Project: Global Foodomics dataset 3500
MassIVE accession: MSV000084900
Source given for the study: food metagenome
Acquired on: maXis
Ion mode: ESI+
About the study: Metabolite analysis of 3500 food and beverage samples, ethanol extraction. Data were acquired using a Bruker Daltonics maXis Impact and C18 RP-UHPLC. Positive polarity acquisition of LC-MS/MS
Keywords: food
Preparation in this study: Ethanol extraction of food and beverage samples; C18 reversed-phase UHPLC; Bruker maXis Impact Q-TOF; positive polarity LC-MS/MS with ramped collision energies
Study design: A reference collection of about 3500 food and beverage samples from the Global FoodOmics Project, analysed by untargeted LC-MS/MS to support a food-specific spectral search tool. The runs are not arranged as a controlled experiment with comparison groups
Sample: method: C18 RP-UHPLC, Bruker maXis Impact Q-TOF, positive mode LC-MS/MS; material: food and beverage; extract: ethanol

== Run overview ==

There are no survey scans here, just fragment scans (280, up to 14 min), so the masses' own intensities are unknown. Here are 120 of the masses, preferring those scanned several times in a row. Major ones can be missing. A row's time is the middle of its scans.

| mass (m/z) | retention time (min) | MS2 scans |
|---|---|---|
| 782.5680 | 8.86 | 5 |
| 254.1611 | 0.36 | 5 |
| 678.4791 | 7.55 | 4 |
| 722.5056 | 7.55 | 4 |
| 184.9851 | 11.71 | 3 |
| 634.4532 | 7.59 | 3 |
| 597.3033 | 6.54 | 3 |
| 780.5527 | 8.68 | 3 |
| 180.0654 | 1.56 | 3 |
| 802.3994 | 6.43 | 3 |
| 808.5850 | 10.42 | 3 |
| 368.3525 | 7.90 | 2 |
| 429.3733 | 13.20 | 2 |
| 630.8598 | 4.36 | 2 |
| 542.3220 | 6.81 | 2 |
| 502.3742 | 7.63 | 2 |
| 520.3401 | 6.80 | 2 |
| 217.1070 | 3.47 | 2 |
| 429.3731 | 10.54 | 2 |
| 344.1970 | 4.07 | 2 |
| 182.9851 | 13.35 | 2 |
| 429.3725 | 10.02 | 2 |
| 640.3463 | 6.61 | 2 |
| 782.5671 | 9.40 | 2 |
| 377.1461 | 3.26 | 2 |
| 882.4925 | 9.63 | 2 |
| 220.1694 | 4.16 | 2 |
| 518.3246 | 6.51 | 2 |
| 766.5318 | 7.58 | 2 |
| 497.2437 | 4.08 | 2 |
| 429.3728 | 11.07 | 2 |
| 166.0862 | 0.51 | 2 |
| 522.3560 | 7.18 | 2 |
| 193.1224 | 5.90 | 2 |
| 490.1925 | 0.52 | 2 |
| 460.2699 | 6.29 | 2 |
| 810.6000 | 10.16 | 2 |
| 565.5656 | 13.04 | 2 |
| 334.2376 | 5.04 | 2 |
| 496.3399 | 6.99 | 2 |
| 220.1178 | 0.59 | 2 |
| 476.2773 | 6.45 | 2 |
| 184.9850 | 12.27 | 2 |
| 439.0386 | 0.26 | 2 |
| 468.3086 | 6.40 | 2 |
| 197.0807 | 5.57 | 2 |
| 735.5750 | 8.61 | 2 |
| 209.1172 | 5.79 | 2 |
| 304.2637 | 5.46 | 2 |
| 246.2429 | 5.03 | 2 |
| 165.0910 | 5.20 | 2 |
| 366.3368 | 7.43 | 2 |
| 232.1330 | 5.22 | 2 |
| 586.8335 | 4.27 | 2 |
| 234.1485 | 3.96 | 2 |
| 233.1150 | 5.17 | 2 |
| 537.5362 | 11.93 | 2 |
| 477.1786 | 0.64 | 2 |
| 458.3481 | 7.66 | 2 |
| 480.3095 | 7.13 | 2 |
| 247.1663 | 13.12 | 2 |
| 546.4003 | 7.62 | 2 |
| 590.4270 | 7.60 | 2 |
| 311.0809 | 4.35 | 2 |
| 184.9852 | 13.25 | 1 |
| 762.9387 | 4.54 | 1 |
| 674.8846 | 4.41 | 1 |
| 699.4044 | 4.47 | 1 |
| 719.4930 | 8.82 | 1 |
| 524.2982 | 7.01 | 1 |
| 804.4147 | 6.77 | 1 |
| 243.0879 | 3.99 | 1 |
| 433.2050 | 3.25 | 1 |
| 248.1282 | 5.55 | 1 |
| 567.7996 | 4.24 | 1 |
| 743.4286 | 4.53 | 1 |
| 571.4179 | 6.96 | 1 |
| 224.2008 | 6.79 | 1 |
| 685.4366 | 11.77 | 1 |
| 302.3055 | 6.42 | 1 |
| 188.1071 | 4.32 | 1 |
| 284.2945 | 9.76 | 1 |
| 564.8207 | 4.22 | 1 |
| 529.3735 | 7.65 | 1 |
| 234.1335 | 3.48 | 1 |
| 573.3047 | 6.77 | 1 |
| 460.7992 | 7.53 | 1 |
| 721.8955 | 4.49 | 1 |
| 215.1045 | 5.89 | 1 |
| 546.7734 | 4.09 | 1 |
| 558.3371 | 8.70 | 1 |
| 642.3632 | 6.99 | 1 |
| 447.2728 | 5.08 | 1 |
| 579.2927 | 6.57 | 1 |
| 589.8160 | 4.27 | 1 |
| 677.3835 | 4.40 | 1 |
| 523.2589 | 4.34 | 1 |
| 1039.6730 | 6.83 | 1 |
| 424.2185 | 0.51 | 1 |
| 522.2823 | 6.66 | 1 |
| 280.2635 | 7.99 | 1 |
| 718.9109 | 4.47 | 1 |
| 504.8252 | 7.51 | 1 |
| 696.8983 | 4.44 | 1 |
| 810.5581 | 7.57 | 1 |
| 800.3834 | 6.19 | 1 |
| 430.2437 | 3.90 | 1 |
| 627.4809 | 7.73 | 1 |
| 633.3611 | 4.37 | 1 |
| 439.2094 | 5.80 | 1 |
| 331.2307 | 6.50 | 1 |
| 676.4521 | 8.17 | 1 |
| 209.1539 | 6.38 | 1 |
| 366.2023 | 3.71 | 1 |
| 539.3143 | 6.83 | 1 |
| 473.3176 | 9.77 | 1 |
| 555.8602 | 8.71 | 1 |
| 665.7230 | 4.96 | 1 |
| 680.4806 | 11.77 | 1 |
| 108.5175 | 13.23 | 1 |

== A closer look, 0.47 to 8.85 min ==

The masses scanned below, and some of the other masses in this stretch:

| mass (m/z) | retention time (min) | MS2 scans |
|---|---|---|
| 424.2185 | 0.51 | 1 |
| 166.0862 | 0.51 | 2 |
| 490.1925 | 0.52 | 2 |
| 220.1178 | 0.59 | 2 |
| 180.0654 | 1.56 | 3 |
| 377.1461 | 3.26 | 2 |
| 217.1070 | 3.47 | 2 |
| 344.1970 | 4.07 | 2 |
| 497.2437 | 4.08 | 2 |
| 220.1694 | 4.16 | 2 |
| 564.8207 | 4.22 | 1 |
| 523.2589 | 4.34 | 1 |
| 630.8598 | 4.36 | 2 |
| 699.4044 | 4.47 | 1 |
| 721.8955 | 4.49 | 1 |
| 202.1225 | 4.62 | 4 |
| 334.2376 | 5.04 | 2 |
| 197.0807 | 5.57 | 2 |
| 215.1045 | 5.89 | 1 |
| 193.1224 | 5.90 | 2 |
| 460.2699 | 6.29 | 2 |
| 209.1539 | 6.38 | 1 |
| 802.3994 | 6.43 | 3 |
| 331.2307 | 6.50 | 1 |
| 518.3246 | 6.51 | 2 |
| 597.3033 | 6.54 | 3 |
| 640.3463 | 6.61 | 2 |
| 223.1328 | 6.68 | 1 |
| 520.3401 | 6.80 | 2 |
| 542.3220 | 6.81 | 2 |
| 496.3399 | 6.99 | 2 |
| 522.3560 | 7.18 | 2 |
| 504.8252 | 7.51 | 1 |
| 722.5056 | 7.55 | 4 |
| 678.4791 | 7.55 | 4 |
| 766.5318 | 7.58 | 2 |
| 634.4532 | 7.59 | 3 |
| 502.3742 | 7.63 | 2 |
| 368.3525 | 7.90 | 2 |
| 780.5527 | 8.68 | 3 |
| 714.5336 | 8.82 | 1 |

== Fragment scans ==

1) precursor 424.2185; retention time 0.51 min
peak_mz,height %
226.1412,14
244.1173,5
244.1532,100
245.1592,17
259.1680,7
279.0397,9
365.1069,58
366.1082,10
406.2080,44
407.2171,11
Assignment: Ion formula probably C18H34NO10+.
Fragment ions:
  406.2080 = C18H32NO9+ loss of H2O
  259.1680 = C17H23O2+
  244.1532 = C12H22NO4+
  244.1173 = C11H18NO5+

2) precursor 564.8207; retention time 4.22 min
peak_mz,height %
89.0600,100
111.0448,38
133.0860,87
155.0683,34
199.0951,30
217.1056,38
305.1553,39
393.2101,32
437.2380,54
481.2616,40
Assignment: By mass alone: 133.0860 C6H13O3+, 89.0600 C4H9O2+.

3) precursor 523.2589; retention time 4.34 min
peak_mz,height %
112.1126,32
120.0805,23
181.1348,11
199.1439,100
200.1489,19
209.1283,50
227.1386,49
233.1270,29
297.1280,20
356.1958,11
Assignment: C25H39N4O6S+; most likely C25H38N4O6S as [M+H]+. No structure assigned.
Fragment ions:
  356.1958 = C20H26N3O3+
  227.1386 = C11H19N2O3+
  209.1283 = C11H17N2O2+
  199.1439 = C10H19N2O2+
  120.0805 = C8H10N+
  112.1126 = C7H14N+

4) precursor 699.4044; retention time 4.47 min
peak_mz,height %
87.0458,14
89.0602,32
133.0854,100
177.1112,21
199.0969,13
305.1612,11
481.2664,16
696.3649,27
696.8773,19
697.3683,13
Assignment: By mass alone: 89.0602 C4H9O2+.

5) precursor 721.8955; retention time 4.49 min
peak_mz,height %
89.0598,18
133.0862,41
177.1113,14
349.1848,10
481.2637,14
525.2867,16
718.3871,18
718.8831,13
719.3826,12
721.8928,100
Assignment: By mass alone: 133.0862 C6H13O3+, 89.0598 C4H9O2+.

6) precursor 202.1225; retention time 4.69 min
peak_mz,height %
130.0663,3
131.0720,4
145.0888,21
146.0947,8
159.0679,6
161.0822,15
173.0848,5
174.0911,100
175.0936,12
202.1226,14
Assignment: Ion formula probably C13H16NO+. A better scan would help confirm this.
Chance of each structure for C13H15NO [M+H]+:
  6-ethoxy-2,4-dimethylquinoline, CCOc1ccc2nc(C)cc(C)c2c1 (11%)
  none of these (89%)
Fragment ions:
  202.1226 = precursor
  174.0911 = C11H12NO+ loss of C2H4
  145.0888 = C10H11N+•

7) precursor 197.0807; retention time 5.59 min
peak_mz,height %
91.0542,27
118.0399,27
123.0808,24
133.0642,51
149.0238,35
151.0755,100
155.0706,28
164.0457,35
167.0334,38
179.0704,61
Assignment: C10H13O4+; most likely C10H12O4 as [M+H]+. No structure assigned. The call may need more than this one scan.
Chance of each structure for C10H12O4 [M+H]+:
  Xanthoxylin, COc1cc(O)c(C(C)=O)c(OC)c1 (48%)
  Ebracteolata cpd B, COc1cc(O)c(C)c(O)c1C(C)=O (3%)
  COc1cc(O)c(C(C)=O)c(O)c1C (3%)
  none of these (46%)
Fragment ions:
  179.0704 = C10H11O3+ loss of H2O
  167.0334 = C8H7O4+ loss of C2H6
  164.0457 = C9H8O3+•
  155.0706 = C8H11O3+ loss of C2H2O
  151.0755 = C9H11O2+ loss of CH2O2
  149.0238 = C8H5O3+
  133.0642 = C9H9O+ loss of CH2O2 + H2O
  123.0808 = C8H11O+ loss of C2H2O3
  91.0542 = C7H7+

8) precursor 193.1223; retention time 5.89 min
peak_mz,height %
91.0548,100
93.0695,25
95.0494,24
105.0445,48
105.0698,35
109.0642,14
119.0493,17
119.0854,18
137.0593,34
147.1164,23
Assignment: Tentatively Senkyunolide A, CCCCC1OC(=O)C2=C1CCC=C2 (C12H16O2, [M+H]+).
Chance of each structure for C12H16O2 [M+H]+:
  Senkyunolide A, CCCCC1OC(=O)C2=C1CCC=C2 (57%)
  3-butan-2-yl-4,5-dihydro-3H-2-benzofuran-1-one, CCC(C)C1OC(=O)C2=C1CCC=C2 (5%)
  none of these (38%)
Fragment ions:
  147.1164 = C11H15+ loss of CH2O2
  137.0593 = C8H9O2+ loss of C4H8
  119.0854 = C9H11+ loss of C3H6O2
  119.0493 = C8H7O+ loss of C4H10O
  109.0642 = C7H9O+ loss of C5H8O
  105.0698 = C8H9+ loss of C4H8O2
  95.0494 = C6H7O+ loss of C6H10O
  93.0695 = C7H9+
  91.0548 = C7H7+

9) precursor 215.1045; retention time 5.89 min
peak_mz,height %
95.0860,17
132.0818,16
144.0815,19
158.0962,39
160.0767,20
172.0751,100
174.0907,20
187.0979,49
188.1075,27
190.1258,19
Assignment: Comes out with scan 8, and together they fit one molecule, C12H16O2, as [M+H]+ there and [M+Na]+ here. That would make the ion C12H16NaO2+.

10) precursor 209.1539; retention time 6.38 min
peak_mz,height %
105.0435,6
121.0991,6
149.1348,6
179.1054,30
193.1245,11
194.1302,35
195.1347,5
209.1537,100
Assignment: Ion formula probably C13H21O2+. The call may need more than this one scan.

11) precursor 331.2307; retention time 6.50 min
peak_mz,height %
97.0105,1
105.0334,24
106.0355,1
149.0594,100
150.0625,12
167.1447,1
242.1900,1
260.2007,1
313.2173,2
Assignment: Ranked ion formulas (unconfirmed): C18H35O3S+ 0.35.

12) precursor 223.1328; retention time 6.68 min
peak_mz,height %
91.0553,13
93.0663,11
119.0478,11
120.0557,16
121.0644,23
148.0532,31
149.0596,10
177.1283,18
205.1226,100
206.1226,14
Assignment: Ion formula probably C13H19O3+. The call may need more than this one scan.
Fragment ions:
  205.1226 = C13H17O2+ loss of H2O
  177.1283 = C12H17O+ loss of CH2O2
  149.0596 = C9H9O2+ loss of C4H10O
  121.0644 = C8H9O+

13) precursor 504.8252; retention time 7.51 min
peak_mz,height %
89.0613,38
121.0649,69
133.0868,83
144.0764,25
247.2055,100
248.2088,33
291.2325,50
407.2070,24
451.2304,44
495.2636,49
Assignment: By mass alone: 144.0764 C5H10N3O2+, 121.0649 C8H9O+.

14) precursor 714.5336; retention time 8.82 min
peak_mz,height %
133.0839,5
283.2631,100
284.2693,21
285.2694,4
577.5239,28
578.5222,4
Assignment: Tentatively CCCCCCCCCCCCCCCC(=O)OCCOCCOCCOCCOCCOCCOCCOCCOCCOCCO or a related isomer (C36H72O12, [M+NH4]+). A better scan would help confirm this.
Fragment ions:
  283.2631 = C18H35O2+

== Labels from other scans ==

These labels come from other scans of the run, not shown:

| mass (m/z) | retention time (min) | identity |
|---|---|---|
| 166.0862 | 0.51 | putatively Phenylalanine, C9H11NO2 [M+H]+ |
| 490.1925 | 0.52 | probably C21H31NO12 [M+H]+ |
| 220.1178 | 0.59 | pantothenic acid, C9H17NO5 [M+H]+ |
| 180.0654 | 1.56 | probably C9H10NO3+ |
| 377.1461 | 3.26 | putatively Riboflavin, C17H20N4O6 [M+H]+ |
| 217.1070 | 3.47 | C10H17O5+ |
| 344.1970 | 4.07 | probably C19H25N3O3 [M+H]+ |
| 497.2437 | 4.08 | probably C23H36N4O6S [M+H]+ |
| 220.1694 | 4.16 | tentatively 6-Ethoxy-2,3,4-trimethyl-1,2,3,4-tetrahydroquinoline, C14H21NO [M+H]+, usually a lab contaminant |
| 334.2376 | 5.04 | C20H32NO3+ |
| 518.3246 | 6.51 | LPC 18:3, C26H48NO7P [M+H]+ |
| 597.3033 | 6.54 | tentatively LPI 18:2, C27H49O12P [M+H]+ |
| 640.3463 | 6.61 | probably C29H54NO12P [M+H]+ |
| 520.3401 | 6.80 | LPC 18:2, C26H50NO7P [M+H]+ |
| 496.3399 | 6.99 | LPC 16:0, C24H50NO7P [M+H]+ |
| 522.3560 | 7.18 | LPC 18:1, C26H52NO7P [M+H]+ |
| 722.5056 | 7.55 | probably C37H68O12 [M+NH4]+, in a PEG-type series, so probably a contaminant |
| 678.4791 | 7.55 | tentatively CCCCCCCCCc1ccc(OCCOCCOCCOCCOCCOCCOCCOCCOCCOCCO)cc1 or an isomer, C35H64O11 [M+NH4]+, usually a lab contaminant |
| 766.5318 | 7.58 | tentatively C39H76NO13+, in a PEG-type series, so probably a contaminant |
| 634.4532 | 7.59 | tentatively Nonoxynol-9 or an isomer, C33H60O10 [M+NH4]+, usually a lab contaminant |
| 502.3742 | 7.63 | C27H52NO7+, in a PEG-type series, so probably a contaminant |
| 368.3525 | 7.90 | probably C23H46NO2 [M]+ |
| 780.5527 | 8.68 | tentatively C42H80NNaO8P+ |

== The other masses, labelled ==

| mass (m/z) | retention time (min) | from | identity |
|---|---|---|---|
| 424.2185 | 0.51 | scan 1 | tentatively C18H34NO10+ |
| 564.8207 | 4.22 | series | likely a PEG-type polymer or detergent, in a series with steps of C2H4O |
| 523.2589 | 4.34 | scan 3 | probably C25H38N4O6S [M+H]+ |
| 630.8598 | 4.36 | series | likely a PEG-type polymer or detergent, in a series with steps of C2H4O |
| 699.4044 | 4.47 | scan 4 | not assigned |
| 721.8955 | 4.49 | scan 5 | not assigned |
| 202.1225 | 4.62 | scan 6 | tentatively C13H16NO+ |
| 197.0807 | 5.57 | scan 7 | probably C10H12O4 [M+H]+ |
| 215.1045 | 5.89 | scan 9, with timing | probably [M+Na]+ of the molecule that gives 193.1224 (tentatively Senkyunolide A) |
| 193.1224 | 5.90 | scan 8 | tentatively Senkyunolide A, C12H16O2 [M+H]+ |
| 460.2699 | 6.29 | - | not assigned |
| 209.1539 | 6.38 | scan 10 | tentatively C13H21O2+ |
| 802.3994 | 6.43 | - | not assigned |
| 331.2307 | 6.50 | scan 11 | not assigned |
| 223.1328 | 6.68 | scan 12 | tentatively C13H19O3+ |
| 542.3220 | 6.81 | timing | probably [M+Na]+ of the molecule that gives 520.3401 (LPC 18:2) |
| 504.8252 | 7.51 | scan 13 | not assigned |
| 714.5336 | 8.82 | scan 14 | tentatively CCCCCCCCCCCCCCCC(=O)OCCOCCOCCOCCOCCOCCOCCOCCOCCOCCO or an isomer, C36H72O12 [M+NH4]+, usually a lab contaminant |

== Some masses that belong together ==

- At 5.90 min, 2 masses probably come from one molecule, tentatively Senkyunolide A (C12H16O2): 193.1224 [M+H]+ and 215.1045 [M+Na]+.
- At 6.80 min, 2 masses probably come from one molecule, LPC 18:2 (C26H50NO7P): 520.3401 [M+H]+ and 542.3220 [M+Na]+.